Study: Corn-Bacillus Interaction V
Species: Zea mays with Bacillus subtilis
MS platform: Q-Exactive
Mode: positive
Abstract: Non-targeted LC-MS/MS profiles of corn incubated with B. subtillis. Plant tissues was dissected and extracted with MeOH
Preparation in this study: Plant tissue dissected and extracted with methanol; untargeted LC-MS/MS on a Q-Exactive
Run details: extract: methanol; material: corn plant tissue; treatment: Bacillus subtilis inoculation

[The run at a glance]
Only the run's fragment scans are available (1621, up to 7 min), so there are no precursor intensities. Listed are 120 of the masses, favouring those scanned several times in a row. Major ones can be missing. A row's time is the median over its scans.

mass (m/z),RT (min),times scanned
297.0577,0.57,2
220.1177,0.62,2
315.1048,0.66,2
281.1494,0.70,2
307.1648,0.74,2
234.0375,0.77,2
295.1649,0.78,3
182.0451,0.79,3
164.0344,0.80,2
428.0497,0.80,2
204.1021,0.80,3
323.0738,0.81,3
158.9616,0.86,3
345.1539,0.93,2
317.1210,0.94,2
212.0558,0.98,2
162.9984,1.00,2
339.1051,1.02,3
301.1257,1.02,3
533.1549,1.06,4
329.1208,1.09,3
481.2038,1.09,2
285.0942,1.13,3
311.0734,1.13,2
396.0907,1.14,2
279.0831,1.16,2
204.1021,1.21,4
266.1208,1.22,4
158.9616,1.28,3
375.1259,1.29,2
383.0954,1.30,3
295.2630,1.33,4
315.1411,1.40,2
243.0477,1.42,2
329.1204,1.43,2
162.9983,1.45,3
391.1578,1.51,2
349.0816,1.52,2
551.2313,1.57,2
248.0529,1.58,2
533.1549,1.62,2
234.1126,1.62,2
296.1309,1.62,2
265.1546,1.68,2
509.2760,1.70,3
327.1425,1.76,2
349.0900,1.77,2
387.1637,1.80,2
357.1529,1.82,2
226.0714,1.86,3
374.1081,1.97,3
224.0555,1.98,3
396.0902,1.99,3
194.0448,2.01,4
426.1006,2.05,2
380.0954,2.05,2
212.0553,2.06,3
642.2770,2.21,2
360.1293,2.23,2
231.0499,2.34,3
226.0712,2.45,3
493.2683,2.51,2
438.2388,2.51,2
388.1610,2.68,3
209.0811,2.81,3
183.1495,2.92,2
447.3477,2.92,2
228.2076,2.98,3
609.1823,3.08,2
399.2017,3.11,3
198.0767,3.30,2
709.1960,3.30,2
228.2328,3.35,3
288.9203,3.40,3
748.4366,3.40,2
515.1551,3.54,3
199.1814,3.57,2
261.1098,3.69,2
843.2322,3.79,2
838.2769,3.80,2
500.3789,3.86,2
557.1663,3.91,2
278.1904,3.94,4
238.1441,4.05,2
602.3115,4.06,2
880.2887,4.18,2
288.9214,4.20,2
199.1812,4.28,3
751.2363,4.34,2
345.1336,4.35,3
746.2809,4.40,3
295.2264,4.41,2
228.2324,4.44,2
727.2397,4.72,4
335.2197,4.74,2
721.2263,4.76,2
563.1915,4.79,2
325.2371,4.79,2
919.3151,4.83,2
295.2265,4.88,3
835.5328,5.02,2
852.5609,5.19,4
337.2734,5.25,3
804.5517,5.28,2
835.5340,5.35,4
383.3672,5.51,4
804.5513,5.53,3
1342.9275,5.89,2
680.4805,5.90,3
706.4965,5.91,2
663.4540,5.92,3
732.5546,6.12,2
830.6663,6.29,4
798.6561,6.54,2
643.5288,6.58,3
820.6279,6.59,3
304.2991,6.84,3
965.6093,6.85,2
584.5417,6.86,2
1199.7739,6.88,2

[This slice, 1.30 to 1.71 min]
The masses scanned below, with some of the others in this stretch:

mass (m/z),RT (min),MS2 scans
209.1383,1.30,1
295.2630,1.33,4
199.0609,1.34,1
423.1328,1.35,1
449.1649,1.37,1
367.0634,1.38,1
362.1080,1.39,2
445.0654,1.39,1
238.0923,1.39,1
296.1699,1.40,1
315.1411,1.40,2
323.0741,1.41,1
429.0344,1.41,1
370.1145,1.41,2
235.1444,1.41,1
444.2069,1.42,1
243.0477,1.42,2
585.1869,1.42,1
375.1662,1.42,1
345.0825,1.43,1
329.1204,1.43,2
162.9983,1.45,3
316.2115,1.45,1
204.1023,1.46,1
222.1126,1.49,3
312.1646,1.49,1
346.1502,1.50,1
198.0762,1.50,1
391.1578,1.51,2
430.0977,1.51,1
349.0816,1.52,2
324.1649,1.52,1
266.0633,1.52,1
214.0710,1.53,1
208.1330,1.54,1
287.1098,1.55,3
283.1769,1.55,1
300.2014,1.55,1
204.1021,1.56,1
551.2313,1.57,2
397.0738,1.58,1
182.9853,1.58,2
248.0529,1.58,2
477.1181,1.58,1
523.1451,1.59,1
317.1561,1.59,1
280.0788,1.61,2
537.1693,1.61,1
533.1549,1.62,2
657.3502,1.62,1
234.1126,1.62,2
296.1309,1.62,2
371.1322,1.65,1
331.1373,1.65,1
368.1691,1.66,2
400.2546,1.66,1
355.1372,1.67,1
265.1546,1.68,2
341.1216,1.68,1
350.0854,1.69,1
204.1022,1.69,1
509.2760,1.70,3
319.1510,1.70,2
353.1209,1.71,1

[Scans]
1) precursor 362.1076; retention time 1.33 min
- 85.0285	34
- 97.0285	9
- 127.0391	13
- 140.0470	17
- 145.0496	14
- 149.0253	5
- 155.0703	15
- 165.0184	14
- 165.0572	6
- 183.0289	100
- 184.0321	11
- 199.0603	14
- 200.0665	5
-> C14H20NO10+; most likely C14H16O10 as [M+NH4]+. No structure assigned.
Peak assignments:
- 85.0285 = C4H5O2+
- 97.0285 = C5H5O2+
- 127.0391 = C6H7O3+
- 140.0470 = C7H8O3+•
- 145.0496 = C6H9O4+
- 155.0703 = C8H11O3+
- 165.0184 = C8H5O4+ (C6H15NO6 lost)
- 183.0289 = C8H7O5+ (C6H13NO5 lost)
- 199.0603 = C9H11O5+ (C5H9NO5 lost)

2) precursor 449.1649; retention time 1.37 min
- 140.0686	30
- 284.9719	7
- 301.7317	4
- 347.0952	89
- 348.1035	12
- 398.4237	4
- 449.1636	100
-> C17H30NaO12+; most likely C17H30O12 as [M+Na]+. No structure assigned. Another ion of the same compound would help confirm this.
Peak assignments:
- 347.0952 = C12H20NaO10+ (C5H10O2 lost)
- 449.1636 = C17H30NaO12+ precursor

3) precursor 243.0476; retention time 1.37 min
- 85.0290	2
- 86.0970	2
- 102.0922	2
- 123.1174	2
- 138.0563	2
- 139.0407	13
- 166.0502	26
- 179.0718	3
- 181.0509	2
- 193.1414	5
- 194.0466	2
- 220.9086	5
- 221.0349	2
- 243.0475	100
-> Ion formula probably C8H12NaO7+. Another ion of the same compound would help confirm this.

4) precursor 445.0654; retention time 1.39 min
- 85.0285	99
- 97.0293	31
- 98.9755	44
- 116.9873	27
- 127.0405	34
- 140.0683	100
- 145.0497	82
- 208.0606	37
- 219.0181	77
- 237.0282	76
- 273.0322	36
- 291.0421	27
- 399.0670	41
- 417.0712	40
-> Neutral losses: CO to 417.0712. Small ions: 97.0293 C5H5O2+, 85.0285 C4H5O2+.

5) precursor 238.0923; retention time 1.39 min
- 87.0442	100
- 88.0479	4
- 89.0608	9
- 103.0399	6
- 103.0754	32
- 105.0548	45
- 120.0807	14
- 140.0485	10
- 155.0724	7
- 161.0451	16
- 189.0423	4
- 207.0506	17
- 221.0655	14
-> C8H16NO7+; most likely C8H12O7 as [M+NH4]+. No structure assigned.
Peak assignments:
- 87.0442 = C4H7O2+ (C4H9NO5 lost)
- 103.0399 = C4H7O3+ (C4H9NO4 lost)
- 103.0754 = C5H11O2+ (C3H5NO5 lost)
- 105.0548 = C4H9O3+ (C4H7NO4 lost)
- 161.0451 = C6H9O5+ (C2H7NO2 lost)
- 207.0506 = C7H11O7+ (CH5N lost)
- 221.0655 = C8H13O7+ (NH3 lost)

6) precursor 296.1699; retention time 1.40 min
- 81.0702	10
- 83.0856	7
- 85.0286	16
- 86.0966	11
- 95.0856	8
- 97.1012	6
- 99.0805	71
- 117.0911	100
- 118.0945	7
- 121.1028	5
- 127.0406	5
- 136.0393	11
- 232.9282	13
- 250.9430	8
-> C12H26NO7+; most likely C12H22O7 as [M+NH4]+. No structure assigned.
Peak assignments:
- 81.0702 = C6H9+
- 83.0856 = C6H11+
- 85.0286 = C4H5O2+
- 95.0856 = C7H11+
- 97.1012 = C7H13+ (C5H13NO7 lost)
- 99.0805 = C6H11O+ (C6H15NO6 lost)
- 117.0911 = C6H13O2+ (C6H13NO5 lost)

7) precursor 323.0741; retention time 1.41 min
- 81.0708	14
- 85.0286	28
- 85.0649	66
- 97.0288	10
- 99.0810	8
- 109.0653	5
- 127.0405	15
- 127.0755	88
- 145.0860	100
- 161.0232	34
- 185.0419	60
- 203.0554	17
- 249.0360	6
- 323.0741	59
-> Tentatively Benzoic acid + 1O, O-Hex, O=C(O)c1ccccc1OC1OC(CO)C(O)C(O)C1O or a related isomer (C13H16O8, [M+Na]+).
Peak assignments:
- 81.0708 = C6H9+
- 85.0286 = C4H5O2+
- 85.0649 = C5H9O+
- 97.0288 = C5H5O2+
- 99.0810 = C6H11O+
- 109.0653 = C7H9O+
- 127.0755 = C7H11O2+ (C6H5NaO6 lost)
- 145.0860 = C7H13O3+ (C6H3NaO5 lost)
- 161.0232 = C9H5O3+
- 185.0419 = C6H10NaO5+ (C7H6O3 lost)
- 203.0554 = C8H11O6+ (C5H5NaO2 lost)
- 249.0360 = C10H10NaO6+ (C3H6O2 lost)
- 323.0741 = C13H16NaO8+ precursor

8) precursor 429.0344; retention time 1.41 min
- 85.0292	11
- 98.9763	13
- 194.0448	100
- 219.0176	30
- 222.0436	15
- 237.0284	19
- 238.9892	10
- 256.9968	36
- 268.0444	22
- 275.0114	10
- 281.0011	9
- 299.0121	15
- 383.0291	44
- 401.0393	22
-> Neutral losses: CO to 401.0393, CH2O2 to 383.0291. Small ions: 85.0292 C4H5O2+.

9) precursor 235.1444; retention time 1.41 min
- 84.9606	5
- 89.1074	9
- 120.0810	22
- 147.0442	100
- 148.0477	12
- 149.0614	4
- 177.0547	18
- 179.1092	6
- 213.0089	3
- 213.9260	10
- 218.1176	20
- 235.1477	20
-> Likely Coumaroyl putrescin, NCCCCNC(=O)C=Cc1ccc(O)cc1 (C13H18N2O2, [M+H]+).
Structure candidates for C13H18N2O2 [M+H]+, most likely first:
- 75% Coumaroyl putrescin, NCCCCNC(=O)C=Cc1ccc(O)cc1
- 25% other
Peak assignments:
- 89.1074 = C4H13N2+ (piece *NCCCCN)
- 120.0810 = C8H10N+ (C5H9NO2 lost)
- 147.0442 = C9H7O2+ coumaroyl acylium
- 218.1176 = C13H16NO2+ (NH3 lost)

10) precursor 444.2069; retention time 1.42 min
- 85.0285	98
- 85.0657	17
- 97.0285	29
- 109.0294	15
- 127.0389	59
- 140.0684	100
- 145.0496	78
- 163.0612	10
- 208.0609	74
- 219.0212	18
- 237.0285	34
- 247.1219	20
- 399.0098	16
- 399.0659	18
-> The ion is C17H34NO12+.
Peak assignments:
- 85.0285 = C4H5O2+
- 85.0657 = C5H9O+
- 97.0285 = C5H5O2+
- 109.0294 = C6H5O2+
- 127.0389 = C6H7O3+
- 145.0496 = C6H9O4+
- 208.0609 = C10H10NO4+

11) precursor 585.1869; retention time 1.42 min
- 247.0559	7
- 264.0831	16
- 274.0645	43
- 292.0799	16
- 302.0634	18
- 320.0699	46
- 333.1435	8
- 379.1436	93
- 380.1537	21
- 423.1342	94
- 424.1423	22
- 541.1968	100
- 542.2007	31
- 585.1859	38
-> Ranked ion formulas (unconfirmed): C32H29N2O9+ 0.11. Neutral losses: CO2 to 541.1968, C6H10O5 to 423.1342.

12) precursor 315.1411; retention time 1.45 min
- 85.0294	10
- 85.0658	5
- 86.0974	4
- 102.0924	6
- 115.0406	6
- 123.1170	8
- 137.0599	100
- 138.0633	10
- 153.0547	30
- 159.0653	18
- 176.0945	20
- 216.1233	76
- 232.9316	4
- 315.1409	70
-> Small ions: 123.1170 C9H15+.

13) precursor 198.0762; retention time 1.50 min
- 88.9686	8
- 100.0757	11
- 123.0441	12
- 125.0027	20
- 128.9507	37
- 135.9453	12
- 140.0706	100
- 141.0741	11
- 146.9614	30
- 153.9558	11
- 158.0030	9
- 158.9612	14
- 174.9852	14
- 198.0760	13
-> Ion formula probably C9H12NO4+. This scan alone may not settle the call. Much of the strong signal is not assigned to this ion.

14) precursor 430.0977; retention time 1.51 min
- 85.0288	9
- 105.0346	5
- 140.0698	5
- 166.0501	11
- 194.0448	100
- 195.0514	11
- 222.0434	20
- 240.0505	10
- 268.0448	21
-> C17H20NO12+; most likely C17H19NO12 as [M+H]+. No structure assigned.
Peak assignments:
- 85.0288 = C4H5O2+
- 140.0698 = C7H10NO2+
- 166.0501 = C8H8NO3+
- 194.0448 = C9H8NO4+
- 240.0505 = C10H10NO6+ (C7H10O6 lost)
- 268.0448 = C11H10NO7+ (C6H10O5 lost)

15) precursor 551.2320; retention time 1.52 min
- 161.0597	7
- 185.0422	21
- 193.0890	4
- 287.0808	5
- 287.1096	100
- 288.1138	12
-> Ion formula probably C22H40NaO14+.
Peak assignments:
- 161.0597 = C10H9O2+
- 185.0422 = C6H10NaO5+
- 287.1096 = C11H20NaO7+

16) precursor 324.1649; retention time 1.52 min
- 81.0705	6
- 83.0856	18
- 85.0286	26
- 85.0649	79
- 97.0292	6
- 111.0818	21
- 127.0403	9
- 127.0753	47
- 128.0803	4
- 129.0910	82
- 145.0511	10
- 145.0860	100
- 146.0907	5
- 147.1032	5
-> Ion formula probably C13H26NO8+. Another ion of the same compound would help confirm this.
Peak assignments:
- 81.0705 = C6H9+
- 83.0856 = C6H11+
- 85.0286 = C4H5O2+
- 85.0649 = C5H9O+
- 97.0292 = C5H5O2+
- 127.0753 = C7H11O2+ (C6H15NO6 lost)
- 129.0910 = C7H13O2+ (C6H13NO6 lost)
- 145.0860 = C7H13O3+ (C6H13NO5 lost)

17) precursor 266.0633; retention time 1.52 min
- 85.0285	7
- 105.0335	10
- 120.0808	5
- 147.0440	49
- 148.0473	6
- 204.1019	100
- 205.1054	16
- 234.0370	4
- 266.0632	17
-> Ion formula probably C10H13NNaO6+. Another ion of the same compound would help confirm this. Much of the strong signal is not assigned to this ion.

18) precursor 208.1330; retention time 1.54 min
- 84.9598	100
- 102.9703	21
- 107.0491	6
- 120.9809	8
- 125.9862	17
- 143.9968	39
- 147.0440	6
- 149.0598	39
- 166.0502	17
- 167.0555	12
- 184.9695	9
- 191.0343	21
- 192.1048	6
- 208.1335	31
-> Ion formula probably C12H18NO2+. Much of the strong signal is not assigned to this ion.

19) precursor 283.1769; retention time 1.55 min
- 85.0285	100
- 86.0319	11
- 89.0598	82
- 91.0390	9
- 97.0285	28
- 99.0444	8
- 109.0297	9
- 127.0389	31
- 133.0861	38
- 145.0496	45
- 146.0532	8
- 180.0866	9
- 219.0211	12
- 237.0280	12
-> Tentatively Hexaethylene glycol, OCCOCCOCCOCCOCCOCCO (C12H26O7, [M+H]+). This scan alone may not settle the call.
Structure candidates for C12H26O7 [M+H]+, most likely first:
- 70% Hexaethylene glycol, OCCOCCOCCOCCOCCOCCO
- 30% other
Peak assignments:
- 85.0285 = C4H5O2+
- 89.0598 = C4H9O2+ (C8H18O5 lost)
- 91.0390 = C3H7O3+ (C9H20O4 lost)
- 97.0285 = C5H5O2+
- 99.0444 = C5H7O2+
- 127.0389 = C6H7O3+
- 133.0861 = C6H13O3+ (C6H14O4 lost)
- 145.0496 = C6H9O4+

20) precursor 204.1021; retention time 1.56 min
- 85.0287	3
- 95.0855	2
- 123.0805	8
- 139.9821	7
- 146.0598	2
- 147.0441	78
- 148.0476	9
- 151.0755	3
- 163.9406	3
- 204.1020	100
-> Ion formula probably C12H14NO2+.
Peak assignments:
- 123.0805 = C8H11O+ (C4H3NO lost)
- 147.0441 = C9H7O2+ (C3H7N lost)
- 204.1020 = C12H14NO2+ precursor

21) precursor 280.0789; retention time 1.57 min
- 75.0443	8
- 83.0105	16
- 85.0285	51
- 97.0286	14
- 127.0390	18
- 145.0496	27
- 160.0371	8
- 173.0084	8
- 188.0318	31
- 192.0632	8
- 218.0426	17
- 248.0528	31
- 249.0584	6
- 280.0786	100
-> Ion formula probably C11H15NNaO6+. This scan alone may not settle the call.
Peak assignments:
- 75.0443 = C3H7O2+
- 83.0105 = C2H4NaO2+ (C9H11NO4 lost)
- 85.0285 = C4H5O2+ (C7H10NNaO4 lost)
- 97.0286 = C5H5O2+ (C6H10NNaO4 lost)
- 127.0390 = C6H7O3+ (C5H8NNaO3 lost)
- 145.0496 = C6H9O4+ (C5H6NNaO2 lost)
- 160.0371 = C7H7NNaO2+ (C4H8O4 lost)
- 173.0084 = C6H5O6+ (C5H10NNa lost)
- 188.0318 = C8H7NNaO3+ (C3H8O3 lost)
- 192.0632 = C8H11NNaO3+ (C3H4O3 lost)
- 218.0426 = C9H9NNaO4+ (C2H6O2 lost)
- 248.0528 = C10H11NNaO5+ (CH4O lost)
- 280.0786 = C11H15NNaO6+ precursor

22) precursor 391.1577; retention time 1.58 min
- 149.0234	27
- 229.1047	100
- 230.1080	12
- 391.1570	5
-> Ion formula probably C15H28NaO10+.
Peak assignments:
- 149.0234 = C8H5O3+
- 229.1047 = C9H18NaO5+ (C6H10O5 lost)
- 391.1570 = C15H28NaO10+ precursor

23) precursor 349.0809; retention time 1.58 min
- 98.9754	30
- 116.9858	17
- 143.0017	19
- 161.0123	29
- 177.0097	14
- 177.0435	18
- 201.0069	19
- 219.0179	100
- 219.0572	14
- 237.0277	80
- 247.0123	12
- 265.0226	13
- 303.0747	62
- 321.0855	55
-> Reads as metal adduct ion.

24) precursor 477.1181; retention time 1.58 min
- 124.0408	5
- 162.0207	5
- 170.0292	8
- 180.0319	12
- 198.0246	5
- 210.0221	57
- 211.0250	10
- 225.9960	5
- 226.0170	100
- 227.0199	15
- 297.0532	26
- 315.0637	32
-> C18H25N2O11S+; most likely C18H24N2O11S as [M+H]+. No structure assigned.
Peak assignments:
- 170.0292 = C3H8NO7+
- 198.0246 = C4H8NO8+
- 210.0221 = C9H8NO3S+
- 226.0170 = C9H8NO4S+
- 297.0532 = C12H13N2O5S+ (C6H12O6 lost)
- 315.0637 = C12H15N2O6S+ (C6H10O5 lost)

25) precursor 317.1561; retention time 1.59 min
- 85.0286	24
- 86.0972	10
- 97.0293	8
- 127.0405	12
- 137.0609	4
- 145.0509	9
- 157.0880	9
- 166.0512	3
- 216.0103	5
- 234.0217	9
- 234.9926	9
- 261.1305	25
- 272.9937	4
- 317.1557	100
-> Small ions: 97.0293 C5H5O2+, 86.0972 C5H12N+, 85.0286 C4H5O2+. Commonly read as 86.0972 (leucine or isoleucine immonium), though other structures fit.

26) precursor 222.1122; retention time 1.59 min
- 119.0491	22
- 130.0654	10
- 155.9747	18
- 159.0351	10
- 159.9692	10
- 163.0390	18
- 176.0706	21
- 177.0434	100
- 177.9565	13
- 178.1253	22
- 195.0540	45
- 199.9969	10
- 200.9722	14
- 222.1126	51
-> Ion formula probably C12H16NO3+.

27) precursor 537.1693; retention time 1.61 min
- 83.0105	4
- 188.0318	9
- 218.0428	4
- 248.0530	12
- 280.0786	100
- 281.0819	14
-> Ion formula probably C22H30N2NaO12+.
Peak assignments:
- 188.0318 = C8H7NNaO3+
- 248.0530 = C10H11NNaO5+
- 280.0786 = C11H15NNaO6+

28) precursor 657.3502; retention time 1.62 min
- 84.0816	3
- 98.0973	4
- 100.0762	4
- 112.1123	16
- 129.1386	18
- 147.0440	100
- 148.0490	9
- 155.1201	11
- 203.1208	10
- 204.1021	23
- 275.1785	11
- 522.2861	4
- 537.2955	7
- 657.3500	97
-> Ion formula probably C34H49N4O9+.
Structure candidates for C34H48N4O9 [M+H]+, most likely first:
- 11% O=C1CC(c2ccc(O)cc2)NCCCNCCCCN(C(=O)C=Cc2ccc(OC3OC(CO)C(O)C(O)C3O)cc2)CCCN1 (in silico)
- 3% O=C1CC(c2ccc(OC3OC(CO)C(O)C(O)C3O)cc2)NCCCNCCCCN(C(=O)C=Cc2ccc(O)cc2)CCCN1 (in silico)
- 86% other
Peak assignments:
- 98.0973 = C6H12N+
- 112.1123 = C7H14N+
- 129.1386 = C7H17N2+
- 147.0440 = C9H7O2+
- 204.1021 = C12H14NO2+
- 275.1785 = C21H23+
- 522.2861 = C31H40NO6+ (C3H9N3O3 lost)
- 537.2955 = C31H41N2O6+ (C3H8N2O3 lost)
- 657.3500 = C34H49N4O9+ precursor

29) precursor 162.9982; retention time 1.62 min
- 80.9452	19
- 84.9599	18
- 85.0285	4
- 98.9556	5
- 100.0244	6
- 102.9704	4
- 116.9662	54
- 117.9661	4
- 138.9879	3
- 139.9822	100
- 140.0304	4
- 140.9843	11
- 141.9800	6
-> Reads as inorganic or metal-containing ion.

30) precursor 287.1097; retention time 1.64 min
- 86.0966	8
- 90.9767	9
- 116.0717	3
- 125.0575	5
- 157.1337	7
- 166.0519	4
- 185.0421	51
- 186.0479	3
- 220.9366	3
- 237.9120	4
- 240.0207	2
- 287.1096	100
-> Neutral losses: C6H10O5 to 125.0575. Small ions: 86.0966 C5H12N+.

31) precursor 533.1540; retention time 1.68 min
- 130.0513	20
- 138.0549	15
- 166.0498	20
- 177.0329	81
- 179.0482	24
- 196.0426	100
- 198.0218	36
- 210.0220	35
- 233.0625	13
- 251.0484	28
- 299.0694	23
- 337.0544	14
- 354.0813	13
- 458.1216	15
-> C20H29N4O11S+; most likely C20H28N4O11S as [M+H]+. No structure assigned. Likely class: Carboxylic acids and derivatives.
Peak assignments:
- 138.0549 = C7H8NO2+
- 166.0498 = C8H8NO3+
- 196.0426 = C9H10NO2S+
- 198.0218 = C8H8NO3S+
- 210.0220 = C9H8NO3S+
- 299.0694 = C12H15N2O5S+
- 458.1216 = C18H24N3O9S+ (C2H5NO2 lost)

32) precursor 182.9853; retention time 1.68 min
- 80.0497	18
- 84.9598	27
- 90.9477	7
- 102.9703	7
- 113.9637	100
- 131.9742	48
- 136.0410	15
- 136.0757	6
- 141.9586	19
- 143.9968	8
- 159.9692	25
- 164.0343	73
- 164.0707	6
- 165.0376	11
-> Reads as inorganic or metal-containing ion.

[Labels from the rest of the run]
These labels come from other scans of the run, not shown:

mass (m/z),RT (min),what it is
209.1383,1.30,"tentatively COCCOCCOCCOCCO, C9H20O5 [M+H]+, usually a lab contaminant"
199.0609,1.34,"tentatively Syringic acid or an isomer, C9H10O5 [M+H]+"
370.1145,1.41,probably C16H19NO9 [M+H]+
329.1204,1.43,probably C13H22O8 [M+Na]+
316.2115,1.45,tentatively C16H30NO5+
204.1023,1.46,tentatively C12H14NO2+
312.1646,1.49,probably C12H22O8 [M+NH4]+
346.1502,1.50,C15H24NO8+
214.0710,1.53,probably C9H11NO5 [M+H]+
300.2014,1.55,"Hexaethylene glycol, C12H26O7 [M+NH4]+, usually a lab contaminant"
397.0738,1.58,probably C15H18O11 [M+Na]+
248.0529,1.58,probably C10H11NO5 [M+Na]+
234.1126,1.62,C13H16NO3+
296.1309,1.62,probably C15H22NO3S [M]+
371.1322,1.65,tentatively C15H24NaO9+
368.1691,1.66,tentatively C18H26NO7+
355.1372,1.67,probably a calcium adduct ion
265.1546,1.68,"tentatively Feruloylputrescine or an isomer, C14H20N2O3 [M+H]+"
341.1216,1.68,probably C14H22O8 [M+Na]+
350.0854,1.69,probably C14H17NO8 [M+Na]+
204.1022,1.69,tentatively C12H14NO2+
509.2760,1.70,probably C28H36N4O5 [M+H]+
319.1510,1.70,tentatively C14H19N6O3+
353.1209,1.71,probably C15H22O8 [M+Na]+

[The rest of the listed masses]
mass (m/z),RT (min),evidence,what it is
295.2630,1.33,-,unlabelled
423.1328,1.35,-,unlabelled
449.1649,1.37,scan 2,probably C17H30O12 [M+Na]+
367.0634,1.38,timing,probably [M+Na]+ of the molecule that gives 362.1080 (C14H16O10)
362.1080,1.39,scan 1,probably C14H16O10 [M+NH4]+
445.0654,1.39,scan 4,unlabelled
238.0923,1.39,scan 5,probably C8H12O7 [M+NH4]+
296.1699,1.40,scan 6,probably C12H22O7 [M+NH4]+
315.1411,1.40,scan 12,unlabelled
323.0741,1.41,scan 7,"tentatively Benzoic acid + 1O, O-Hex or an isomer, C13H16O8 [M+Na]+"
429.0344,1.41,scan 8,unlabelled
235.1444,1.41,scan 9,"likely Coumaroyl putrescin, C13H18N2O2 [M+H]+"
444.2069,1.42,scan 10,C17H34NO12+
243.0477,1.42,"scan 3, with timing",probably [M+Na]+ of the molecule that gives 238.0923 (C8H12O7)
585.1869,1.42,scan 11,unlabelled
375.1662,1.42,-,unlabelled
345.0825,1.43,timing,probably [M+H]+ of the molecule that gives 362.1080 (C14H16O10)
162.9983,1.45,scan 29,probably an inorganic or metal-containing ion
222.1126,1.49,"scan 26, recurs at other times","tentatively C12H16NO3+ (perhaps background, or a peak's tail)"
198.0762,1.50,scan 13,tentatively C9H12NO4+ (the spectrum may be mixed)
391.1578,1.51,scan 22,tentatively C15H28NaO10+
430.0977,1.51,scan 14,probably C17H19NO12 [M+H]+
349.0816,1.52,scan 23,probably a metal adduct ion
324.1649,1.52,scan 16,tentatively C13H26NO8+
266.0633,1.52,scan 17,tentatively C10H13NNaO6+ (the spectrum may be mixed)
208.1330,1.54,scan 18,tentatively C12H18NO2+ (the spectrum may be mixed)
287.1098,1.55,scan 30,unlabelled
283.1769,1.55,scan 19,"tentatively Hexaethylene glycol, C12H26O7 [M+H]+, usually a lab contaminant"
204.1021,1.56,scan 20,tentatively C12H14NO2+
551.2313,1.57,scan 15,tentatively C22H40NaO14+
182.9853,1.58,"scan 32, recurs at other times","probably an inorganic or metal-containing ion (perhaps background, or a peak's tail)"
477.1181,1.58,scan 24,probably C18H24N2O11S [M+H]+
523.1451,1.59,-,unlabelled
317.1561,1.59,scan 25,unlabelled
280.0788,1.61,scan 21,tentatively C11H15NNaO6+
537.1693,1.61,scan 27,tentatively C22H30N2NaO12+
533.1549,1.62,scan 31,probably C20H28N4O11S [M+H]+
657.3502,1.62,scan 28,tentatively C34H49N4O9+
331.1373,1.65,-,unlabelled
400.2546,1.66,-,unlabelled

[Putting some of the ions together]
- At 1.39 min, 3 masses probably come from one molecule, C14H16O10: 362.1080 [M+NH4]+, 345.0825 [M+H]+ and 367.0634 [M+Na]+.
- At 1.39 min, 2 masses probably come from one molecule, C8H12O7: 238.0923 [M+NH4]+ and 243.0477 [M+Na]+.